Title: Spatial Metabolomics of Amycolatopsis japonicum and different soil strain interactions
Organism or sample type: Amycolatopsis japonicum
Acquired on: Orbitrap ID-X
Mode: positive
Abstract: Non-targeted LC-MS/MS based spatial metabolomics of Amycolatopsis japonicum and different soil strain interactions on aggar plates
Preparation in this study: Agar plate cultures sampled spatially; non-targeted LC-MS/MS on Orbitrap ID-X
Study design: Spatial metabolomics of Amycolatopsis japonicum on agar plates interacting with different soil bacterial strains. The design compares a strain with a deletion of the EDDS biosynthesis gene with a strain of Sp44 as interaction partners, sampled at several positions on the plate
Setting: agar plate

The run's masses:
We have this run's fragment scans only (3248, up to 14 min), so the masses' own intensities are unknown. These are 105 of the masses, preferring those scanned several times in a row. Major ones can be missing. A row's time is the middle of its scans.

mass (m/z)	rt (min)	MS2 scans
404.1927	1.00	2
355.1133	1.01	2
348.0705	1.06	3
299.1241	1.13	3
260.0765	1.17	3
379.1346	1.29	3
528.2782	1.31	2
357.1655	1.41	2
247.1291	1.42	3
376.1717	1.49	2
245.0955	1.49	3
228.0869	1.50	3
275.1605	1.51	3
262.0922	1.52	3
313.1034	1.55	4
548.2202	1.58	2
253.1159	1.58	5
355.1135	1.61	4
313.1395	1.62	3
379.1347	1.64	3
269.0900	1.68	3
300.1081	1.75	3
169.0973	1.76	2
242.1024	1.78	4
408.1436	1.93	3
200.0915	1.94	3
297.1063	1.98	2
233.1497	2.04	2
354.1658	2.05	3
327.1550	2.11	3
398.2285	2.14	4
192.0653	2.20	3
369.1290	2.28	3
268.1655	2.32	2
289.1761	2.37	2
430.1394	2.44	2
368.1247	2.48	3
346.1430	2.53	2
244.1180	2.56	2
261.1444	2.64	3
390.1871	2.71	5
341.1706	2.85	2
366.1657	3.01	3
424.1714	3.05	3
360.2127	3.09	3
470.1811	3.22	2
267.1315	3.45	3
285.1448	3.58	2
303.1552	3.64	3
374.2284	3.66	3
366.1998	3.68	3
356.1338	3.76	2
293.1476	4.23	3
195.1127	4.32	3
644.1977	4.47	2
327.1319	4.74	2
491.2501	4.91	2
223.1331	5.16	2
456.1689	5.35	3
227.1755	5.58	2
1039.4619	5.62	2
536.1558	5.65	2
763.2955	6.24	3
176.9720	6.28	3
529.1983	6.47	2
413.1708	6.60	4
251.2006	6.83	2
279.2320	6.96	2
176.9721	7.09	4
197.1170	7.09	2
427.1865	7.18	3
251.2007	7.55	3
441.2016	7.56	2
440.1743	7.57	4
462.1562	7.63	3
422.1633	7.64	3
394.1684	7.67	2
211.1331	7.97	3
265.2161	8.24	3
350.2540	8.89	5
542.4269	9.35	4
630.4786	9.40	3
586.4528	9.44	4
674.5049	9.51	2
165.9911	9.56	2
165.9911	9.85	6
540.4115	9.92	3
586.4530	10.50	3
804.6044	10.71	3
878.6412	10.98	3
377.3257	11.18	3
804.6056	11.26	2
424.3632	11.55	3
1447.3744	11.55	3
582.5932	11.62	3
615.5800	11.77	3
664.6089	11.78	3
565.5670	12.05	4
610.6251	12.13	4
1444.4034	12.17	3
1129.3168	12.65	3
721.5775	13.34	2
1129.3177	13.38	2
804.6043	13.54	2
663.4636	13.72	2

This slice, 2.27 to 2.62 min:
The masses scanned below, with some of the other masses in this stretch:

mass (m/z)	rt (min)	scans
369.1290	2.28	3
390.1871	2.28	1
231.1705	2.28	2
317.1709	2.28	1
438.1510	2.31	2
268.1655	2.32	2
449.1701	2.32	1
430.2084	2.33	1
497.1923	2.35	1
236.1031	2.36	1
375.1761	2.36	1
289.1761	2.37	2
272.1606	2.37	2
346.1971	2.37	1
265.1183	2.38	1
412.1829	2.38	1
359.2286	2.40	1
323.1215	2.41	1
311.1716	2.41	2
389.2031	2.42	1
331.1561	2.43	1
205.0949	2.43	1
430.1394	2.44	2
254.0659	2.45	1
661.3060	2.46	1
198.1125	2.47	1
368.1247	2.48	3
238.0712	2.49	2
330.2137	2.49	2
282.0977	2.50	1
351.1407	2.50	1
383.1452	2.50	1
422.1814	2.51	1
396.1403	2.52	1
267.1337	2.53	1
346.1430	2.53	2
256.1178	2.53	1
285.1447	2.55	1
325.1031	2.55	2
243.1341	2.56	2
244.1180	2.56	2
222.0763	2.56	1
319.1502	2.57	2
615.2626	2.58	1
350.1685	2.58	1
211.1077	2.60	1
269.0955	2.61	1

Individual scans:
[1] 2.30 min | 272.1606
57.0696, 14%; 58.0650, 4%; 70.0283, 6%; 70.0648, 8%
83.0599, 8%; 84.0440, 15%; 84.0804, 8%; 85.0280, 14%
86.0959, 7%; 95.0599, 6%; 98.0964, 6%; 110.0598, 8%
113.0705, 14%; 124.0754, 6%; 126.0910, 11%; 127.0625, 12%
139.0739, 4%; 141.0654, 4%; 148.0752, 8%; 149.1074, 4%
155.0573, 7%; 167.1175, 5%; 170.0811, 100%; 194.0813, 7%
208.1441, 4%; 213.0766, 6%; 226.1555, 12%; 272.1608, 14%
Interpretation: The ion is C12H22N3O4+.
Peaks:
  272.1608: precursor
  226.1555: C11H20N3O2+ (loss of CH2O2)
  208.1441: C11H18N3O+ (loss of CH2O2 + H2O)
  194.0813: C10H12NO3+
  170.0811: C8H12NO3+
  167.1175: C9H15N2O+
  149.1074: C9H13N2+
  148.0752: C9H10NO+
  141.0654: C6H9N2O2+
  126.0910: C7H12NO+
  124.0754: C7H10NO+
  113.0705: C5H9N2O+
  110.0598: C6H8NO+
  98.0964: C6H12N+
  95.0599: C5H7N2+
  86.0959: C5H12N+
  85.0280: C4H5O2+
  84.0804: C5H10N+
  84.0440: C4H6NO+
  83.0599: C4H7N2+
  70.0648: C4H8N+
  70.0283: C3H4NO+
  58.0650: C3H8N+
  57.0696: C4H9+

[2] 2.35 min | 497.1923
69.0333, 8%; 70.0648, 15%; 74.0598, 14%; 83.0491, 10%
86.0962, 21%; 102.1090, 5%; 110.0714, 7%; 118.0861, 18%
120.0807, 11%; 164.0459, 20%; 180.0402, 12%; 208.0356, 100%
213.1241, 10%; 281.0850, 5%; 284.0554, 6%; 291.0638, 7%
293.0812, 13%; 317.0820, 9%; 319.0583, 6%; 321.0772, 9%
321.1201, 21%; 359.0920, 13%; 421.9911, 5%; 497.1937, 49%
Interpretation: Tentative composition C18H33N4O10S+. This ion alone may not settle the call.
Peaks:
  497.1937: precursor
  321.1201: C16H19NO6+•
  319.0583: C11H15N2O7S+
  291.0638: C10H15N2O6S+
  208.0356: C8H6N3O4+
  180.0402: C7H6N3O3+
  164.0459: C7H6N3O2+
  120.0807: C8H10N+
  118.0861: C5H12NO2+
  110.0714: C5H8N3+
  86.0962: C5H12N+
  83.0491: C5H7O+
  74.0598: C3H8NO+
  70.0648: C4H8N+
  69.0333: C4H5O+

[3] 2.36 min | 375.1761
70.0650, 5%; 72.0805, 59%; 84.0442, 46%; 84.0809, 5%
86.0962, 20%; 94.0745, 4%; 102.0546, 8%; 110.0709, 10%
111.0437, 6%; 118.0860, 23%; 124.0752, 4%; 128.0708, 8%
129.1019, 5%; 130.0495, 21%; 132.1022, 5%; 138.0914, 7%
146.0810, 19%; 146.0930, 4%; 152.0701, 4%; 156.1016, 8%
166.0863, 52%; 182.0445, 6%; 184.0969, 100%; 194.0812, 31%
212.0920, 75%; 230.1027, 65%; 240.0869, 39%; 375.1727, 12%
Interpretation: Ion C16H27N2O8+, likely [M+H]+ of C16H26N2O8; structure open. Likely class: Carboxylic acids and derivatives.
Peaks:
  375.1727: precursor
  240.0869: C11H14NO5+
  230.1027: C10H16NO5+
  212.0920: C10H14NO4+
  194.0812: C10H12NO3+
  184.0969: C9H14NO3+
  182.0445: C8H8NO4+
  166.0863: C9H12NO2+
  156.1016: C8H14NO2+
  146.0810: C6H12NO3+
  138.0914: C8H12NO+
  132.1022: C6H14NO2+
  130.0495: C5H8NO3+
  129.1019: C6H13N2O+
  128.0708: C6H10NO2+
  118.0860: C5H12NO2+
  111.0437: C6H7O2+
  102.0546: C4H8NO2+
  86.0962: C5H12N+
  84.0809: C5H10N+
  84.0442: C4H6NO+
  72.0805: C4H10N+
  70.0650: C4H8N+

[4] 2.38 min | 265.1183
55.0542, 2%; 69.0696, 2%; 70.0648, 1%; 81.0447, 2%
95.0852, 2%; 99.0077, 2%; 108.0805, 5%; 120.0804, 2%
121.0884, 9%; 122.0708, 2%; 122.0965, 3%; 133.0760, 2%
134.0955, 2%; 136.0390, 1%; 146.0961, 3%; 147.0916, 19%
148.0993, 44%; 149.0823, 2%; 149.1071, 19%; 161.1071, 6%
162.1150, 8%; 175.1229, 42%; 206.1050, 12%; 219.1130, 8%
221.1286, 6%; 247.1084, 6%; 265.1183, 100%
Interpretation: The ion is C13H17N2O4+.
Peaks:
  265.1183: precursor
  221.1286: C12H17N2O2+ (loss of CO2)
  219.1130: C12H15N2O2+ (loss of CH2O2)
  206.1050: C11H14N2O2+•
  175.1229: C11H15N2+ (loss of C2H2O4)
  162.1150: C10H14N2+•
  161.1071: C10H13N2+
  149.1071: C9H13N2+
  148.0993: C9H12N2+•
  147.0916: C9H11N2+
  146.0961: C10H12N+
  133.0760: C8H9N2+
  122.0965: C8H12N+
  121.0884: C8H11N+•
  120.0804: C8H10N+
  108.0805: C7H10N+
  99.0077: C4H3O3+
  95.0852: C7H11+
  81.0447: C4H5N2+
  69.0696: C5H9+
  55.0542: C4H7+

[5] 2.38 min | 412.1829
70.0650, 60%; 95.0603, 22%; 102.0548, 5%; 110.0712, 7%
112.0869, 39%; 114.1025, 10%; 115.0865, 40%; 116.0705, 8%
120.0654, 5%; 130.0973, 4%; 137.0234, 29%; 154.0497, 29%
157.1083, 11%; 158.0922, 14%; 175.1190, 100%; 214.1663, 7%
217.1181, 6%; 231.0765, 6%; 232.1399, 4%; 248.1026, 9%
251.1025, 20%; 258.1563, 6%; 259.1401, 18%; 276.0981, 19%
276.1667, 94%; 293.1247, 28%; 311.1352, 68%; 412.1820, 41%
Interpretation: Ion C17H26N5O7+, likely [M+H]+ of C17H25N5O7; structure open. Likely class: Carboxylic acids and derivatives.
Ranked candidates for C17H25N5O7 [M+H]+:
  Benarthin, CC(O)C(NC(=O)C(CCCNC(=N)N)NC(=O)c1cccc(O)c1O)C(=O)O (0.47)
  something else (0.53)
Peaks:
  412.1820: precursor
  311.1352: C13H19N4O5+
  293.1247: C13H17N4O4+
  276.1667: C10H22N5O4+
  276.0981: C13H14N3O4+
  259.1401: C10H19N4O4+
  258.1563: C10H20N5O3+
  251.1025: C12H15N2O4+
  248.1026: C12H14N3O3+
  232.1399: C8H18N5O3+
  231.0765: C12H11N2O3+
  217.1181: C9H17N2O4+
  214.1663: C9H20N5O+
  175.1190: C6H15N4O2+
  158.0922: C6H12N3O2+
  157.1083: C6H13N4O+
  154.0497: C7H8NO3+
  137.0234: C7H5O3+
  130.0973: C5H12N3O+
  120.0654: C4H10NO3+
  116.0705: C5H10NO2+
  115.0865: C5H11N2O+
  114.1025: C5H12N3+
  112.0869: C5H10N3+
  110.0712: C5H8N3+
  102.0548: C4H8NO2+
  95.0603: C5H7N2+
  70.0650: C4H8N+

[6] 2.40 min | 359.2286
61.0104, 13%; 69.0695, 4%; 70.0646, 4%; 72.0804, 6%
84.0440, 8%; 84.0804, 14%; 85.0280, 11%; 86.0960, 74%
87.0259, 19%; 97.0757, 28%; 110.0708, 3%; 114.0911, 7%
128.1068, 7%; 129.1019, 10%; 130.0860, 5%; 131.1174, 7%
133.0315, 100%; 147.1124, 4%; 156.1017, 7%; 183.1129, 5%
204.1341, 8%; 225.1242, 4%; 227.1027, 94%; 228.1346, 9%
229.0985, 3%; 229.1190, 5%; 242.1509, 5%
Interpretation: Ion C16H31N4O5+, likely [M+H]+ of C16H30N4O5; structure open. A better scan would help confirm this.
Ranked candidates for C16H30N4O5 [M+H]+:
  Ile-Gln-Val, CCC(C)C(N)C(=O)NC(CCC(N)=O)C(=O)NC(C(=O)O)C(C)C (0.14)
  Leu-Gln-Val, CC(C)CC(N)C(=O)NC(CCC(N)=O)C(=O)NC(C(=O)O)C(C)C (0.08)
  something else (0.78)
Peaks:
  228.1346: C10H18N3O3+
  227.1027: C10H15N2O4+
  204.1341: C8H18N3O3+
  183.1129: C9H15N2O2+
  156.1017: C8H14NO2+
  147.1124: C6H15N2O2+
  131.1174: C6H15N2O+
  130.0860: C6H12NO2+
  129.1019: C6H13N2O+
  128.1068: C7H14NO+
  114.0911: C6H12NO+
  97.0757: C5H9N2+
  86.0960: C5H12N+
  85.0280: C4H5O2+
  84.0804: C5H10N+
  84.0440: C4H6NO+
  72.0804: C4H10N+

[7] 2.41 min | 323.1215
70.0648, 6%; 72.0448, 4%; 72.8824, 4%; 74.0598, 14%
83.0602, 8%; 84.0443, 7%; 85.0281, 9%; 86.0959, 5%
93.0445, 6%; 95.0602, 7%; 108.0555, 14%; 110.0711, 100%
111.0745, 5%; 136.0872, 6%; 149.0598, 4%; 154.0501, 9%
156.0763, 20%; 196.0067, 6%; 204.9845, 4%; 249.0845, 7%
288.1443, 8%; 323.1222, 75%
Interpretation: The ion is C13H20N2NaO6+. This ion alone may not settle the call.

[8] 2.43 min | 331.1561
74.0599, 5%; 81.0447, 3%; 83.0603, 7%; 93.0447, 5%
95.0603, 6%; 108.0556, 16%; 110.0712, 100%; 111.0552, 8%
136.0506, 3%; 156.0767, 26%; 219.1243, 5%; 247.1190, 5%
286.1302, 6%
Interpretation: Small ions: 156.0767 C6H10N3O2+, 111.0552 C5H7N2O+, 110.0712 C5H8N3+, 108.0556 C5H6N3+, 95.0603 C5H7N2+, 83.0603 C4H7N2+, 74.0599 C3H8NO+. Often a marker: 110.0712 (histidine immonium); isomers are possible.

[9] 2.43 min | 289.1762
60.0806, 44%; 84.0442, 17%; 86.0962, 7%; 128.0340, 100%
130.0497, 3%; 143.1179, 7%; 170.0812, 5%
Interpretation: Tentative composition C13H25N2O5+.
Peaks:
  170.0812: C8H12NO3+
  143.1179: C7H15N2O+
  128.0340: C5H6NO3+
  86.0962: C5H12N+
  84.0442: C4H6NO+
  60.0806: C3H10N+

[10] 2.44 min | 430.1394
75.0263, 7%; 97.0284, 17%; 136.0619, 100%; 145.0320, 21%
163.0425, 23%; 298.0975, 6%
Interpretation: Ion C16H24N5O7S+, likely [M+H]+ of C16H23N5O7S; structure open. Likely class: 5'-deoxyribonucleosides.
Ranked candidates for C16H23N5O7S [M+H]+:
  CSCC1OC(n2cnc3c(NC4OC(CO)C(O)C4O)ncnc32)C(O)C1O (in silico) (0.20)
  something else (0.80)
Peaks:
  163.0425: C6H11O3S+
  145.0320: C6H9O2S+
  136.0619: C5H6N5+
  97.0284: C5H5O2+
  75.0263: C3H7S+

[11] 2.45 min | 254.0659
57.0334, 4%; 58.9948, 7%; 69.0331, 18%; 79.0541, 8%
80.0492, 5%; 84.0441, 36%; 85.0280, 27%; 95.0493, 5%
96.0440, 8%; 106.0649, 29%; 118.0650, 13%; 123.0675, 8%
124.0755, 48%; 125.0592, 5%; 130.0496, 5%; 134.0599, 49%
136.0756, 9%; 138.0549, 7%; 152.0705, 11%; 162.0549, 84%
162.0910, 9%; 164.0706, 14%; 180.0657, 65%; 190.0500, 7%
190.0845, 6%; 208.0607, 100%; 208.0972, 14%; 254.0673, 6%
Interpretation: The ion is C11H12NO6+. Likely class: Carboxylic acids and derivatives.
Peaks:
  254.0673: precursor
  208.0607: C10H10NO4+ (loss of CH2O2)
  190.0500: C10H8NO3+ (loss of CH2O2 + H2O)
  180.0657: C9H10NO3+ (loss of C2H2O3)
  164.0706: C9H10NO2+ (loss of C2H2O4)
  162.0549: C9H8NO2+ (loss of C2H4O4)
  152.0705: C8H10NO2+
  138.0549: C7H8NO2+
  136.0756: C8H10NO+
  134.0599: C8H8NO+
  130.0496: C5H8NO3+
  125.0592: C7H9O2+
  124.0755: C7H10NO+
  118.0650: C8H8N+
  106.0649: C7H8N+
  96.0440: C5H6NO+
  95.0493: C6H7O+
  85.0280: C4H5O2+
  84.0441: C4H6NO+
  80.0492: C5H6N+
  79.0541: C6H7+
  69.0331: C4H5O+
  57.0334: C3H5O+

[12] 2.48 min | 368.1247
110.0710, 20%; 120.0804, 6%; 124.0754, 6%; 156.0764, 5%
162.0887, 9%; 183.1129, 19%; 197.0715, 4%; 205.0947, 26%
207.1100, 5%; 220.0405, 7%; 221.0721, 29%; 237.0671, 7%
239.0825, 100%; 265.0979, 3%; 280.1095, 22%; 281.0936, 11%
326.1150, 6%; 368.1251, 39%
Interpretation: Precursor loses C5H7NO3 to 239.0825. Small ions: 124.0754 C7H10NO+, 120.0804 C8H10N+, 110.0710 C5H8N3+. Often a marker: 110.0710 (histidine immonium); isomers are possible.

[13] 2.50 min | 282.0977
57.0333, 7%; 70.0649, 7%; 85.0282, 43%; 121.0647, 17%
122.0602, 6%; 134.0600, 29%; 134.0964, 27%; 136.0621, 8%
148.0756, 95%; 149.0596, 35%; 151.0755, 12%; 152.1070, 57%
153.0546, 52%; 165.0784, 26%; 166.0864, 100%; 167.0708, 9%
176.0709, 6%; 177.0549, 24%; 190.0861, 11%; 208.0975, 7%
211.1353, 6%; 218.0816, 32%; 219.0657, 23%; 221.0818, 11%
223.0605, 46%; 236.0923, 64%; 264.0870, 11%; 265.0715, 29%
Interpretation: Ion C13H16NO6+, likely [M+H]+ of C13H15NO6; structure open. Likely class: Carboxylic acids and derivatives.
Peaks:
  264.0870: C13H14NO5+ (loss of H2O)
  236.0923: C12H14NO4+ (loss of CH2O2)
  223.0605: C11H11O5+ (loss of C2H5NO)
  219.0657: C12H11O4+ (loss of CH5NO2)
  218.0816: C12H12NO3+ (loss of CH2O2 + H2O)
  208.0975: C11H14NO3+ (loss of C2H2O3)
  190.0861: C11H12NO2+ (loss of C2H4O4)
  177.0549: C10H9O3+
  176.0709: C10H10NO2+
  167.0708: C9H11O3+
  166.0864: C9H12NO2+
  165.0784: C9H11NO2+•
  153.0546: C8H9O3+
  152.1070: C9H14NO+
  151.0755: C9H11O2+
  149.0596: C9H9O2+
  148.0756: C9H10NO+
  134.0964: C9H12N+
  134.0600: C8H8NO+
  122.0602: C7H8NO+
  121.0647: C8H9O+
  85.0282: C4H5O2+
  70.0649: C4H8N+
  57.0333: C3H5O+

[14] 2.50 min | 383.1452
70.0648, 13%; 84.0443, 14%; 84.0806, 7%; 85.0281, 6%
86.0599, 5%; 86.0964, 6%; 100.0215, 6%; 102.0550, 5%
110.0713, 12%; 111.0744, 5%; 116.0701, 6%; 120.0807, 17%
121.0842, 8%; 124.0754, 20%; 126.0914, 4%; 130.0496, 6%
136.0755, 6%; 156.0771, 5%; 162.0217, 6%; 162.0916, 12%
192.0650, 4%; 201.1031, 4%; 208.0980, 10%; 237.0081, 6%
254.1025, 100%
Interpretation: Precursor loses C5H7NO3 to 254.1025. Small ions: 136.0755 C8H10NO+, 130.0496 C5H8NO3+, 124.0754 C7H10NO+, 120.0807 C8H10N+, 116.0701 C5H10NO2+, 110.0713 C5H8N3+, 102.0550 C4H8NO2+, 86.0964 C5H12N+, 85.0281 C4H5O2+, 84.0806 C5H10N+, 84.0443 C4H6NO+, 70.0648 C4H8N+. Often a marker: 120.0807 (phenylalanine immonium); isomers are possible.

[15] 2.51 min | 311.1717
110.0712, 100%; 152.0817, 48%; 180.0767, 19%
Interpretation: Ion C14H23N4O4+, likely [M+H]+ of C14H22N4O4; structure open. Likely class: Carboxylic acids and derivatives.
Peaks:
  180.0767: C8H10N3O2+
  152.0817: C7H10N3O+
  110.0712: C5H8N3+

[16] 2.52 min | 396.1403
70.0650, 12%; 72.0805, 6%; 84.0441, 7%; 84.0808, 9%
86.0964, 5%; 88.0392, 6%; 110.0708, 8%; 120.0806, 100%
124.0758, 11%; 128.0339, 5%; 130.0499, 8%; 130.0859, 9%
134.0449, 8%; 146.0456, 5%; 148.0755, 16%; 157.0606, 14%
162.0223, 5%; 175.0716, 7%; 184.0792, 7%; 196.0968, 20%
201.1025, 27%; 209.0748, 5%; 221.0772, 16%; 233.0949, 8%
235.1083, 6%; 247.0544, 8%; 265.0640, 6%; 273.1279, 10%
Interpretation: Ion C17H22N3O8+, likely [M+H]+ of C17H21N3O8; structure open.
Peaks:
  235.1083: C12H15N2O3+
  221.0772: C7H13N2O6+
  201.1025: C12H13N2O+
  196.0968: C10H14NO3+
  175.0716: C6H11N2O4+
  157.0606: C6H9N2O3+
  148.0755: C9H10NO+
  134.0449: C4H8NO4+
  130.0859: C6H12NO2+
  130.0499: C5H8NO3+
  128.0339: C5H6NO3+
  124.0758: C7H10NO+
  120.0806: C8H10N+
  110.0708: C5H8N3+
  88.0392: C3H6NO2+
  86.0964: C5H12N+
  84.0808: C5H10N+
  84.0441: C4H6NO+
  72.0805: C4H10N+
  70.0650: C4H8N+

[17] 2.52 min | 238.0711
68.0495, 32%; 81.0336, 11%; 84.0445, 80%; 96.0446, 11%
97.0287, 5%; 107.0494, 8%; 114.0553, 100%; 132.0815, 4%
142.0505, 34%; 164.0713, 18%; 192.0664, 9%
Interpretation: [M+H]+ of C11H11NO5; best candidate, uncertain: O=C(CN1C(=O)CCC1C(=O)O)c1ccco1. Likely class: Carboxylic acids and derivatives.
Ranked candidates for C11H11NO5 [M+H]+:
  O=C(CN1C(=O)CCC1C(=O)O)c1ccco1 (0.53)
  something else (0.47)
Peaks:
  164.0713: C9H10NO2+ (loss of C2H2O3)
  142.0505: C6H8NO3+ (loss of C5H4O2)
  114.0553: C5H8NO2+
  107.0494: C7H7O+
  97.0287: C5H5O2+
  96.0446: C5H6NO+
  84.0445: C4H6NO+
  81.0336: C5H5O+
  68.0495: C4H6N+

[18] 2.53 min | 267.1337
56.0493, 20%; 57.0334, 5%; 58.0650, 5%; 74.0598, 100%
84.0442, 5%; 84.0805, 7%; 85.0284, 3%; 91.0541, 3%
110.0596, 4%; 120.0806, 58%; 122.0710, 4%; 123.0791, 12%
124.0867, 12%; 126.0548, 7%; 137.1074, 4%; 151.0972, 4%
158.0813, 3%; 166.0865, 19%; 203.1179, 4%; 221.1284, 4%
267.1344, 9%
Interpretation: Level 3: C13H18N2O4 | [M+H]+ | H-Thr-Phe-OH or isomer | OC(C)C(N)C(=O)NC(Cc1ccccc1)C(=O)O. Compound class: Organic acids and derivatives > Carboxylic acids and derivatives.
Peaks:
  267.1344: precursor
  221.1284: C12H17N2O2+ (loss of CH2O2)
  203.1179: C12H15N2O+ (loss of CH2O2 + H2O)
  166.0865: C9H12NO2+
  120.0806: C8H10N+
  91.0541: C7H7+
  84.0805: C5H10N+
  84.0442: C4H6NO+
  74.0598: C3H8NO+
  58.0650: C3H8N+
  57.0334: C3H5O+
  56.0493: C3H6N+

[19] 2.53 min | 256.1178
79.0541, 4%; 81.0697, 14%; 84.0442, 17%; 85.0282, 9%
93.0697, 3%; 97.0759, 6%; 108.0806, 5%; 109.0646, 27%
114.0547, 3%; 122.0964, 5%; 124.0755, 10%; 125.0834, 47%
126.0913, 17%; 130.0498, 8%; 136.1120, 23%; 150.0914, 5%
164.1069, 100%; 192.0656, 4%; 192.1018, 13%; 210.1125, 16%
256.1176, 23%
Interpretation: Tentative composition C12H18NO5+. This ion alone may not settle the call.
Peaks:
  256.1176: precursor
  210.1125: C11H16NO3+ (loss of CH2O2)
  192.1018: C11H14NO2+ (loss of CH2O2 + H2O)
  164.1069: C10H14NO+ (loss of C2H4O4)
  150.0914: C9H12NO+
  136.1120: C9H14N+
  130.0498: C5H8NO3+
  126.0913: C7H12NO+
  124.0755: C7H10NO+
  122.0964: C8H12N+
  109.0646: C7H9O+
  108.0806: C7H10N+
  85.0282: C4H5O2+
  84.0442: C4H6NO+
  81.0697: C6H9+
  79.0541: C6H7+

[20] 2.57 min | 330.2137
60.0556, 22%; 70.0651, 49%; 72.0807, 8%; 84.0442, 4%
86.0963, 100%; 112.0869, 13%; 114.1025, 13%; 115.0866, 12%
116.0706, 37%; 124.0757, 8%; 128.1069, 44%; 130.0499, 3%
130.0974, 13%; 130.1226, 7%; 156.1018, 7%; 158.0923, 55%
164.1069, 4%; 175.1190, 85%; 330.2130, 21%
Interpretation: Ion C14H28N5O4+, likely [M+H]+ of C14H27N5O4; structure open.
Peaks:
  330.2130: precursor
  175.1190: C6H15N4O2+
  158.0923: C6H12N3O2+
  156.1018: C8H14NO2+
  130.1226: C7H16NO+
  130.0974: C5H12N3O+
  128.1069: C7H14NO+
  124.0757: C7H10NO+
  116.0706: C5H10NO2+
  115.0866: C5H11N2O+
  114.1025: C5H12N3+
  112.0869: C5H10N3+
  86.0963: C5H12N+
  84.0442: C4H6NO+
  72.0807: C4H10N+
  70.0651: C4H8N+

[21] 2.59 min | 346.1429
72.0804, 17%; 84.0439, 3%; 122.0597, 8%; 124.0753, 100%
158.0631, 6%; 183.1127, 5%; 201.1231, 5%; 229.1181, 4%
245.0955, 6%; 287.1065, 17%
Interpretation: Candidate ion formulas, none certain: C14H24N3O5S+, score 0.50. Small ions: 124.0753 C7H10NO+, 122.0597 C7H8NO+, 72.0804 C4H10N+.

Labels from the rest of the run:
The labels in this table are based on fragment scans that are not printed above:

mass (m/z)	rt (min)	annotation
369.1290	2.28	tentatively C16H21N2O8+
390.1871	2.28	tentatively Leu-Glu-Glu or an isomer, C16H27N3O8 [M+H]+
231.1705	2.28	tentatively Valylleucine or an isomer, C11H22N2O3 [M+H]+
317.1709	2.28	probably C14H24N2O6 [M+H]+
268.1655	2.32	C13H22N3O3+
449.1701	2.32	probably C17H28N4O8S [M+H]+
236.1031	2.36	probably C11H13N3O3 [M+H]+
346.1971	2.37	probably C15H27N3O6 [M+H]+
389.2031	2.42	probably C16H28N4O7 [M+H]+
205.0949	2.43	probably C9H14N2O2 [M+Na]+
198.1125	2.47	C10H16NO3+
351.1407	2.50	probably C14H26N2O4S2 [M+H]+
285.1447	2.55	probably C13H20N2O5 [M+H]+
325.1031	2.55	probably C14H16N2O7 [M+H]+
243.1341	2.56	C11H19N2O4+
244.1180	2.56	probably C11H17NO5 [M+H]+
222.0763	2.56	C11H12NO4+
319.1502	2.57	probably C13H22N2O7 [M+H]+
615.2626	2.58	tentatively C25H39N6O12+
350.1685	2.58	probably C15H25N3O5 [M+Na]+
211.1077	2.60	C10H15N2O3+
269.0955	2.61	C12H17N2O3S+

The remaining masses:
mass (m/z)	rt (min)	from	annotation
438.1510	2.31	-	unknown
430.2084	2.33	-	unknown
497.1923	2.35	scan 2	tentatively C18H33N4O10S+
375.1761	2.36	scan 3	probably C16H26N2O8 [M+H]+
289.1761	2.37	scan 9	tentatively C13H25N2O5+
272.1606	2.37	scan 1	C12H22N3O4+
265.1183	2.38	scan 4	C13H17N2O4+
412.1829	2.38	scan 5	probably C17H25N5O7 [M+H]+
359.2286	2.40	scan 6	probably C16H30N4O5 [M+H]+
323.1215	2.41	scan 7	probably C13H20N2NaO6+
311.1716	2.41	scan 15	probably C14H22N4O4 [M+H]+
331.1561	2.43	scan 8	unknown
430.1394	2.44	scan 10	probably C16H23N5O7S [M+H]+
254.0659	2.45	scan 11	C11H12NO6+
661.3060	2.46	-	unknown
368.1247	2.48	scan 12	unknown
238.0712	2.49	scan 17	tentatively O=C(CN1C(=O)CCC1C(=O)O)c1ccco1, C11H11NO5 [M+H]+
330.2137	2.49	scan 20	probably C14H27N5O4 [M+H]+
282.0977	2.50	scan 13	probably C13H15NO6 [M+H]+
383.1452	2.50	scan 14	unknown
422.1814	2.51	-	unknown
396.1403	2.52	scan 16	probably C17H21N3O8 [M+H]+
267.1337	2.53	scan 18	tentatively H-Thr-Phe-OH or an isomer, C13H18N2O4 [M+H]+
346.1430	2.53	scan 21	unknown
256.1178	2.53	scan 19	tentatively C12H18NO5+